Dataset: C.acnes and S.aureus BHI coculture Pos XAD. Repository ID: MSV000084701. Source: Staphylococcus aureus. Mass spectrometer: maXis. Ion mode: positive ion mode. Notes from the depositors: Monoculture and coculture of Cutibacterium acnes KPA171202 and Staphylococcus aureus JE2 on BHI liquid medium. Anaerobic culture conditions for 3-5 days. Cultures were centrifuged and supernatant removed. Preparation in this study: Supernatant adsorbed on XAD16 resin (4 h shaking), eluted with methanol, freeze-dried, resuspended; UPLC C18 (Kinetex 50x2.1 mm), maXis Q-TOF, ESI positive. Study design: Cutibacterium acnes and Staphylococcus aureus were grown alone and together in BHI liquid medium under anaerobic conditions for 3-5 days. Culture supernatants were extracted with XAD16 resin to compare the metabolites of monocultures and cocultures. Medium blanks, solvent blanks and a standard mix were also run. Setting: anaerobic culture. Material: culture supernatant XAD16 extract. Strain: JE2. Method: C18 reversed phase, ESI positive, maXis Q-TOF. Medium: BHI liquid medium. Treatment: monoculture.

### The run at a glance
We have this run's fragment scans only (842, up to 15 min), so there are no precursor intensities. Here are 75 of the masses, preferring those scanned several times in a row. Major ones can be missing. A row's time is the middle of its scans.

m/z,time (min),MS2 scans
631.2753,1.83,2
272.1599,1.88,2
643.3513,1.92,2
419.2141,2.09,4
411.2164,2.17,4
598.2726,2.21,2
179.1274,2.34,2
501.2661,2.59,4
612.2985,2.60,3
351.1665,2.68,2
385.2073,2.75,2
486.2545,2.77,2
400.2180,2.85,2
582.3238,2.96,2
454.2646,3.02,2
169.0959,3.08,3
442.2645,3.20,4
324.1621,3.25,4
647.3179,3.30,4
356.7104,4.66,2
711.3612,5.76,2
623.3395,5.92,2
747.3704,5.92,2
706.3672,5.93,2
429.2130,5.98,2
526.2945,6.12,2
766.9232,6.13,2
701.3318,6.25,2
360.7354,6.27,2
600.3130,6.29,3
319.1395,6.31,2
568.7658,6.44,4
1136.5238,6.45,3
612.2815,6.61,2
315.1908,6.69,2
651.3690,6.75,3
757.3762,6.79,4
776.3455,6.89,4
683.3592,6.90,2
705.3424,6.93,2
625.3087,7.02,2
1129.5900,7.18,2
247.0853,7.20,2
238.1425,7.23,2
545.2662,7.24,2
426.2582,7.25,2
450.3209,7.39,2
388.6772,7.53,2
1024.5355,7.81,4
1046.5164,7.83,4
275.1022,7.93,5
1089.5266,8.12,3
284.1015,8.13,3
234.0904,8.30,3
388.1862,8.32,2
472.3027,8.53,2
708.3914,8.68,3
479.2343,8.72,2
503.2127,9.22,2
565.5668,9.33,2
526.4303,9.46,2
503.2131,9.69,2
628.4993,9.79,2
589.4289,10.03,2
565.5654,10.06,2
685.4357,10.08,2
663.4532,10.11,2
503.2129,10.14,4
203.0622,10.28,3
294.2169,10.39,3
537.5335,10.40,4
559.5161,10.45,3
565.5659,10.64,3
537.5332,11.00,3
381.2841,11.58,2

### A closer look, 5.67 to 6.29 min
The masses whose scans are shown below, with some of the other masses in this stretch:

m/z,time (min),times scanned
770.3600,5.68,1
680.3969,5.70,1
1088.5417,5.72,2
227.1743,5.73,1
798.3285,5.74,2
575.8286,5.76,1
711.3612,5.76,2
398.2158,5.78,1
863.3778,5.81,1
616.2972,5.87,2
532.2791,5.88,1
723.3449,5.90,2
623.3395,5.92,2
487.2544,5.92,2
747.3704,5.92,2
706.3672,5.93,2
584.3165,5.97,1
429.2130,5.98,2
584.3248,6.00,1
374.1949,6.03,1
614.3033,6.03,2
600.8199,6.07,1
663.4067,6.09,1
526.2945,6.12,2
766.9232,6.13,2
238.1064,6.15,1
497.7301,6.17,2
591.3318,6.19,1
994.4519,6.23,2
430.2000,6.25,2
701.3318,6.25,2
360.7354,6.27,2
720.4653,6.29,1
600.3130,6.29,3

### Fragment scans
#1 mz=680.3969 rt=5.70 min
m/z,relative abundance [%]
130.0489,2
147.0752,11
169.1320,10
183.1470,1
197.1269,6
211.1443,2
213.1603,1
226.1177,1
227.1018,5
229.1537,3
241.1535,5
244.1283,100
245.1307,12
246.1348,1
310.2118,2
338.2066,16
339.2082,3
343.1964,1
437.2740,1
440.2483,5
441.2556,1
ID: Ion C32H54N7O9+, likely [M+H]+ of C32H53N7O9; structure open. (p = 0.83).
Peak assignments: 147.0752 C5H11N2O3+; 169.1320 C9H17N2O+; 197.1269 C10H17N2O2+; 241.1535 C12H21N2O3+

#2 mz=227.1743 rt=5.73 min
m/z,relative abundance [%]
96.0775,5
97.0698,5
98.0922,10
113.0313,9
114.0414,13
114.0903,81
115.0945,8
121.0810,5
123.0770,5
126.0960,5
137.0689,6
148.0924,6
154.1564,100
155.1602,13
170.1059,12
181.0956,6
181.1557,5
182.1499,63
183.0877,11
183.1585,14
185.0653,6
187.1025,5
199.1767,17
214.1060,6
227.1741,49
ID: Best ion formula, uncertain: C12H23N2O2+. This spectrum alone may not be enough to confirm it. (p = 0.65).
Peak assignments: 114.0903 C6H12NO+; 154.1564 C10H20N+ (C2H3NO2 lost); 227.1741 C12H23N2O2+ (precursor)

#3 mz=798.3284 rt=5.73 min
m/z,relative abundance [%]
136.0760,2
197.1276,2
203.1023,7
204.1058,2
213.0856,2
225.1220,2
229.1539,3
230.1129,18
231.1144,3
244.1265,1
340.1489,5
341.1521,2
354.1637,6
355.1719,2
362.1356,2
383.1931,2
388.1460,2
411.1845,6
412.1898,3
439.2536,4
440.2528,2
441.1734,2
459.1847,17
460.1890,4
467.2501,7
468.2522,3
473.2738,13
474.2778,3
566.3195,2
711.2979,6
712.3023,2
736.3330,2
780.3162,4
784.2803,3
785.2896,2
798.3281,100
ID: Best ion formula, uncertain: C35H49N7NaO13+. (p = 0.51).
Peak assignments: 780.3162 C35H47N7NaO12+ (H2O lost); 798.3281 C35H49N7NaO13+ (precursor)

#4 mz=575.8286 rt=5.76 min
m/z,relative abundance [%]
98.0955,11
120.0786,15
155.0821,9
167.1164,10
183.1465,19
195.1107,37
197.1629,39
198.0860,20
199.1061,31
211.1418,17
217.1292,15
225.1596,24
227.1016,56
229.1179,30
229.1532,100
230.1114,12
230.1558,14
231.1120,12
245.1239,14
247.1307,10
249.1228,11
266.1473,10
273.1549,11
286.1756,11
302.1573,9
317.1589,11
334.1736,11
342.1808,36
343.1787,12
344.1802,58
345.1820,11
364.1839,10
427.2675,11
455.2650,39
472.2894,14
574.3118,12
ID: Low-mass fragments fit 98.0955 C6H12N+.

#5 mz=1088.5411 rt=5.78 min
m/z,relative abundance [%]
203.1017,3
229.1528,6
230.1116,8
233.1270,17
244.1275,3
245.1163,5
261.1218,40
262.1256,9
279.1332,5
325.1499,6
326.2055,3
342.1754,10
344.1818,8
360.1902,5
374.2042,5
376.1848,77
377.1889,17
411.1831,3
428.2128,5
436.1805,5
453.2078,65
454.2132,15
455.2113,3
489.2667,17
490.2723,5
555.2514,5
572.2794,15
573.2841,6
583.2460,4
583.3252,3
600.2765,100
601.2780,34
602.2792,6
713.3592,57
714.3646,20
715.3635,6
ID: Best ion formula, uncertain: C53H74N11O14+. (p = 0.52).
Peak assignments: 229.1528 C11H21N2O3+; 233.1270 C13H17N2O2+; 261.1218 C14H17N2O3+

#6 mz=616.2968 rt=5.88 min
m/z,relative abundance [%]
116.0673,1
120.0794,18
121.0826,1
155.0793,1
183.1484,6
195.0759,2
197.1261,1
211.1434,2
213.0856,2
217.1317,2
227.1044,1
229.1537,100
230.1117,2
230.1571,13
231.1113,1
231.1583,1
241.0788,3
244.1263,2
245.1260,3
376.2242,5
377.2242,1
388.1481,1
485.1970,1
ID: Ion C30H42N5O9+, likely [M+H]+ of C30H41N5O9; structure open. (p = 0.82).
Peak assignments: 120.0794 C8H10N+; 183.1484 C10H19N2O+; 229.1537 C11H21N2O3+; 376.2242 C25H30NO2+
Ranked candidates for C30H41N5O9 [M+H]+: CCC(C)C(NC(=O)C1CCCN1C(=O)C(Cc1ccccc1)NC(=O)C(CCC(=O)O)NC(=O)C1CCC(=O)N1)C(=O)O (in silico), p=7%; CC(C)CC(NC(=O)C1CCCN1C(=O)C(Cc1ccccc1)NC(=O)C(CCC(=O)O)NC(=O)C1CCC(=O)N1)C(=O)O (in silico), p=4%; other, p=89%

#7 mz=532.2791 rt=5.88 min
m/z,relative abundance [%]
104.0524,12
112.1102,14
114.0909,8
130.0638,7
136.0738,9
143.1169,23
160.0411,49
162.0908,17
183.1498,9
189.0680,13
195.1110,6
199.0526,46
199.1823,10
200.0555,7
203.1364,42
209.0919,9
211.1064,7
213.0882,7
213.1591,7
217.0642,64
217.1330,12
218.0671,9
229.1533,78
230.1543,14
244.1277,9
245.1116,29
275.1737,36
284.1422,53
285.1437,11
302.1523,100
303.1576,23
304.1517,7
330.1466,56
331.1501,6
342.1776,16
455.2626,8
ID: Low-mass fragments fit 112.1102 C7H14N+.

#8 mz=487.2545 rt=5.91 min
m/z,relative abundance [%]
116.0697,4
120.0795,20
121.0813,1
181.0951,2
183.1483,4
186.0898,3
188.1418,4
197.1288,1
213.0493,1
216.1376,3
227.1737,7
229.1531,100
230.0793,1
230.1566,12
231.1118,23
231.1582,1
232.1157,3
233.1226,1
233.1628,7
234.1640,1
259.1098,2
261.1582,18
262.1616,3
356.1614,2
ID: Ion formula C25H35N4O6+; adduct and structure open. (p = 0.92).
Peak assignments: 120.0795 C8H10N+; 188.1418 C13H18N+; 227.1737 C12H23N2O2+; 229.1531 C11H21N2O3+; 231.1118 C13H15N2O2+; 233.1628 C14H21N2O+; 261.1582 C15H21N2O2+

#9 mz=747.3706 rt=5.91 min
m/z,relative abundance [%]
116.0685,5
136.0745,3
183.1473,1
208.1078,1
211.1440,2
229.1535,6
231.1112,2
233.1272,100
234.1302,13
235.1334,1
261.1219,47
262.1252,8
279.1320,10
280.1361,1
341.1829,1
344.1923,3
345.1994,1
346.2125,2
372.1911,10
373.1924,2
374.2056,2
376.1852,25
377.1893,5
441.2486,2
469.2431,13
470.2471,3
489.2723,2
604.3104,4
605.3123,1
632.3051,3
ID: Ion C39H51N6O9+, likely [M+H]+ of C39H50N6O9; structure open. (p = 0.96). Likely class: Polypeptides.
Peak assignments: 229.1535 C11H21N2O3+; 233.1272 C13H17N2O2+; 261.1219 C14H17N2O3+

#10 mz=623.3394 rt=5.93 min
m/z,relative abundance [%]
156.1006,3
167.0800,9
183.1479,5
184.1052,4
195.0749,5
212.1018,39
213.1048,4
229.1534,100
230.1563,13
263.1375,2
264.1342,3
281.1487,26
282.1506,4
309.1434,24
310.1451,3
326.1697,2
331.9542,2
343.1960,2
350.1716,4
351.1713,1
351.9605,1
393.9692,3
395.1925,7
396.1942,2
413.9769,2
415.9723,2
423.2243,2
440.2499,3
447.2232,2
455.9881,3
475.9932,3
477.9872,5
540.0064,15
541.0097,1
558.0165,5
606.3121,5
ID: Best ion formula, uncertain: C29H47N6O9+. (p = 0.65).
Peak assignments: 167.0800 C8H11N2O2+; 183.1479 C10H19N2O+; 195.0749 C9H11N2O3+; 212.1018 C9H14N3O3+; 229.1534 C11H21N2O3+; 395.1925 C18H27N4O6+; 606.3121 C29H44N5O9+ (NH3 lost)

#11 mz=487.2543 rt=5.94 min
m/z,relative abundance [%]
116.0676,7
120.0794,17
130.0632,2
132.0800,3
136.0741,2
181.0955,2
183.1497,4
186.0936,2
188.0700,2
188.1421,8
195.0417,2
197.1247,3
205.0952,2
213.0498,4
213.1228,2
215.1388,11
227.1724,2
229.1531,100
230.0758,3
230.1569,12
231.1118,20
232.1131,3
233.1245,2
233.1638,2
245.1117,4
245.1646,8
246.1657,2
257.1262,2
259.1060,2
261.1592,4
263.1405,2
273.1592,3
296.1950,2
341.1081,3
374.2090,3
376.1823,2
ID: Ion C25H35N4O6+, likely [M+H]+ of C25H34N4O6; structure open. (p = 0.76).
Peak assignments: 120.0794 C8H10N+; 188.1421 C13H18N+; 215.1388 C10H19N2O3+; 229.1531 C11H21N2O3+; 231.1118 C13H15N2O2+; 245.1646 C15H21N2O+; 261.1592 C15H21N2O2+

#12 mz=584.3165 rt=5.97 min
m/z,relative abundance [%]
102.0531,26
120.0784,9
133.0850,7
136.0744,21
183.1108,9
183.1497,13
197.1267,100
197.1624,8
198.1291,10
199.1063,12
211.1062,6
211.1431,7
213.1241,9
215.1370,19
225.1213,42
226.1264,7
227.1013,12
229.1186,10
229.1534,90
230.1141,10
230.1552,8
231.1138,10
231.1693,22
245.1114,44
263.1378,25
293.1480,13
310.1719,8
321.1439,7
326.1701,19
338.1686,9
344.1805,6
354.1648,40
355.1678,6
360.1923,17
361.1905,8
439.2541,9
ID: Tentative formulas, best first: C31H47NNaO8+, score 0.09. Low-mass fragments fit 102.0531 C4H8NO2+.

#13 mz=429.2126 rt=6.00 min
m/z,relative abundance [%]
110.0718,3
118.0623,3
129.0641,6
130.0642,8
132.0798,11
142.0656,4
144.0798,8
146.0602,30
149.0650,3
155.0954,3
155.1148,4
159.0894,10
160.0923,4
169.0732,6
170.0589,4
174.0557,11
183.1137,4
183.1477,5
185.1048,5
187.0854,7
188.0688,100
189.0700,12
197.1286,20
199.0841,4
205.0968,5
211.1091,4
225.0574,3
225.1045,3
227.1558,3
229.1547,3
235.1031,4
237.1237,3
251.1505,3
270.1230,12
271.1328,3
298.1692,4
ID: Ion C22H29N4O5+, likely [M+H]+ of C22H28N4O5; structure open. (p = 0.82).
Peak assignments: 129.0641 C5H9N2O2+; 130.0642 C9H8N+; 132.0798 C9H10N+; 144.0798 C10H10N+; 146.0602 C9H8NO+; 159.0894 C10H11N2+; 169.0732 C11H9N2+; 183.1137 C14H15+; 183.1477 C10H19N2O+; 185.1048 C12H13N2+; 187.0854 C11H11N2O+; 188.0688 C11H10NO2+; 205.0968 C11H13N2O2+; 235.1031 C7H15N4O5+

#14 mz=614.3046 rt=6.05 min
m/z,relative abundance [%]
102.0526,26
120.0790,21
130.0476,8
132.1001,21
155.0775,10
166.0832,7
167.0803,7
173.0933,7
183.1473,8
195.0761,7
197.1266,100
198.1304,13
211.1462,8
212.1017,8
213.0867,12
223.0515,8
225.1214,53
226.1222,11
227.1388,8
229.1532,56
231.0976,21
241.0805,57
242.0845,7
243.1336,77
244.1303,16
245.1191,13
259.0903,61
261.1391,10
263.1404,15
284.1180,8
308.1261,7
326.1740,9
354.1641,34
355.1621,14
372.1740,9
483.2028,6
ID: Ion formula C27H44N5O11+; adduct and structure open. (p = 0.91).
Peak assignments: 120.0790 C8H10N+; 132.1001 C6H14NO2+; 167.0803 C8H11N2O2+; 183.1473 C10H19N2O+; 195.0761 C9H11N2O3+; 197.1266 C10H17N2O2+; 211.1462 C16H19+; 212.1017 C9H14N3O3+; 213.0867 C9H13N2O4+; 225.1214 C11H17N2O3+; 227.1388 C11H19N2O3+; 229.1532 C11H21N2O3+; 241.0805 C10H13N2O5+; 243.1336 C11H19N2O4+; 244.1303 C15H18NO2+; 259.0903 C10H15N2O6+; 263.1404 C19H19O+; 308.1261 C19H18NO3+; 326.1740 C20H24NO3+; 354.1641 C16H24N3O6+; 372.1740 C16H26N3O7+; 483.2028 C21H31N4O9+

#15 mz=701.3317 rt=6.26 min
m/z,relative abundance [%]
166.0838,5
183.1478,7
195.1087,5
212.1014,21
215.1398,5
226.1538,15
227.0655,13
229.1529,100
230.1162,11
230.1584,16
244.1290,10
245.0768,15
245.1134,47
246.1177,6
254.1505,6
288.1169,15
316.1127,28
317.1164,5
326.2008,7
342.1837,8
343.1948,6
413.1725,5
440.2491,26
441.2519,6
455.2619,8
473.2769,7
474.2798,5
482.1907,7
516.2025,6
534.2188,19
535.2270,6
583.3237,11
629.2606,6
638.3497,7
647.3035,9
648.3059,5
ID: Tentative formulas, best first: C41H47F2N2O6+, score 0.84. Top candidate: [M+H]+ of C41H46F2N2O6. Under C41H47F2N2O6+: assigned ions: 647.3035 C41H41F2N2O3+, 629.2606 C38H39F2O6+, 534.2188 C34H32NO5+, 343.1948 C21H25F2N2+, 254.1505 C17H20NO+, 229.1529 C11H21N2O3+, 215.1398 C15H19O+, 183.1478 C10H19N2O+, 166.0838 C9H12NO2+.

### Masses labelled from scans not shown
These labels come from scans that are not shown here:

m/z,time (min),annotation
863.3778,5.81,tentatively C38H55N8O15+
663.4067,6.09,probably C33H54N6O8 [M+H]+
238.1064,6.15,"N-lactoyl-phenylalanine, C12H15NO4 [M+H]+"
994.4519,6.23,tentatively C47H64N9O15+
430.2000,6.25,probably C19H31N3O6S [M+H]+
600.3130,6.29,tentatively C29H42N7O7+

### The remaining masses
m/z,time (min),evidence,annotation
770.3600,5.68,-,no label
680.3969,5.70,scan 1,probably C32H53N7O9 [M+H]+
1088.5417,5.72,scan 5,tentatively C53H74N11O14+
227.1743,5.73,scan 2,tentatively C12H23N2O2+
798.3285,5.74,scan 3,tentatively C35H49N7NaO13+
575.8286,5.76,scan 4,no label
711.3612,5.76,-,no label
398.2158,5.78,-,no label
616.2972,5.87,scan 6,probably C30H41N5O9 [M+H]+
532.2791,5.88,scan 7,no label
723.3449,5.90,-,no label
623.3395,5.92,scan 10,tentatively C29H47N6O9+
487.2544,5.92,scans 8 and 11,probably C25H34N4O6 [M+H]+
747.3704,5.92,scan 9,probably C39H50N6O9 [M+H]+
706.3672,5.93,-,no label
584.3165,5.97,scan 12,no label
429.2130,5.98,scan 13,probably C22H28N4O5 [M+H]+
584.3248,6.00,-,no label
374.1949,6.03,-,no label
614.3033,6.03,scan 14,C27H44N5O11+
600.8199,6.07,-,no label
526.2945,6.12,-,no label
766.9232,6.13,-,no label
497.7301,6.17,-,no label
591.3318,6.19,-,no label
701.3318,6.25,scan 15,no label
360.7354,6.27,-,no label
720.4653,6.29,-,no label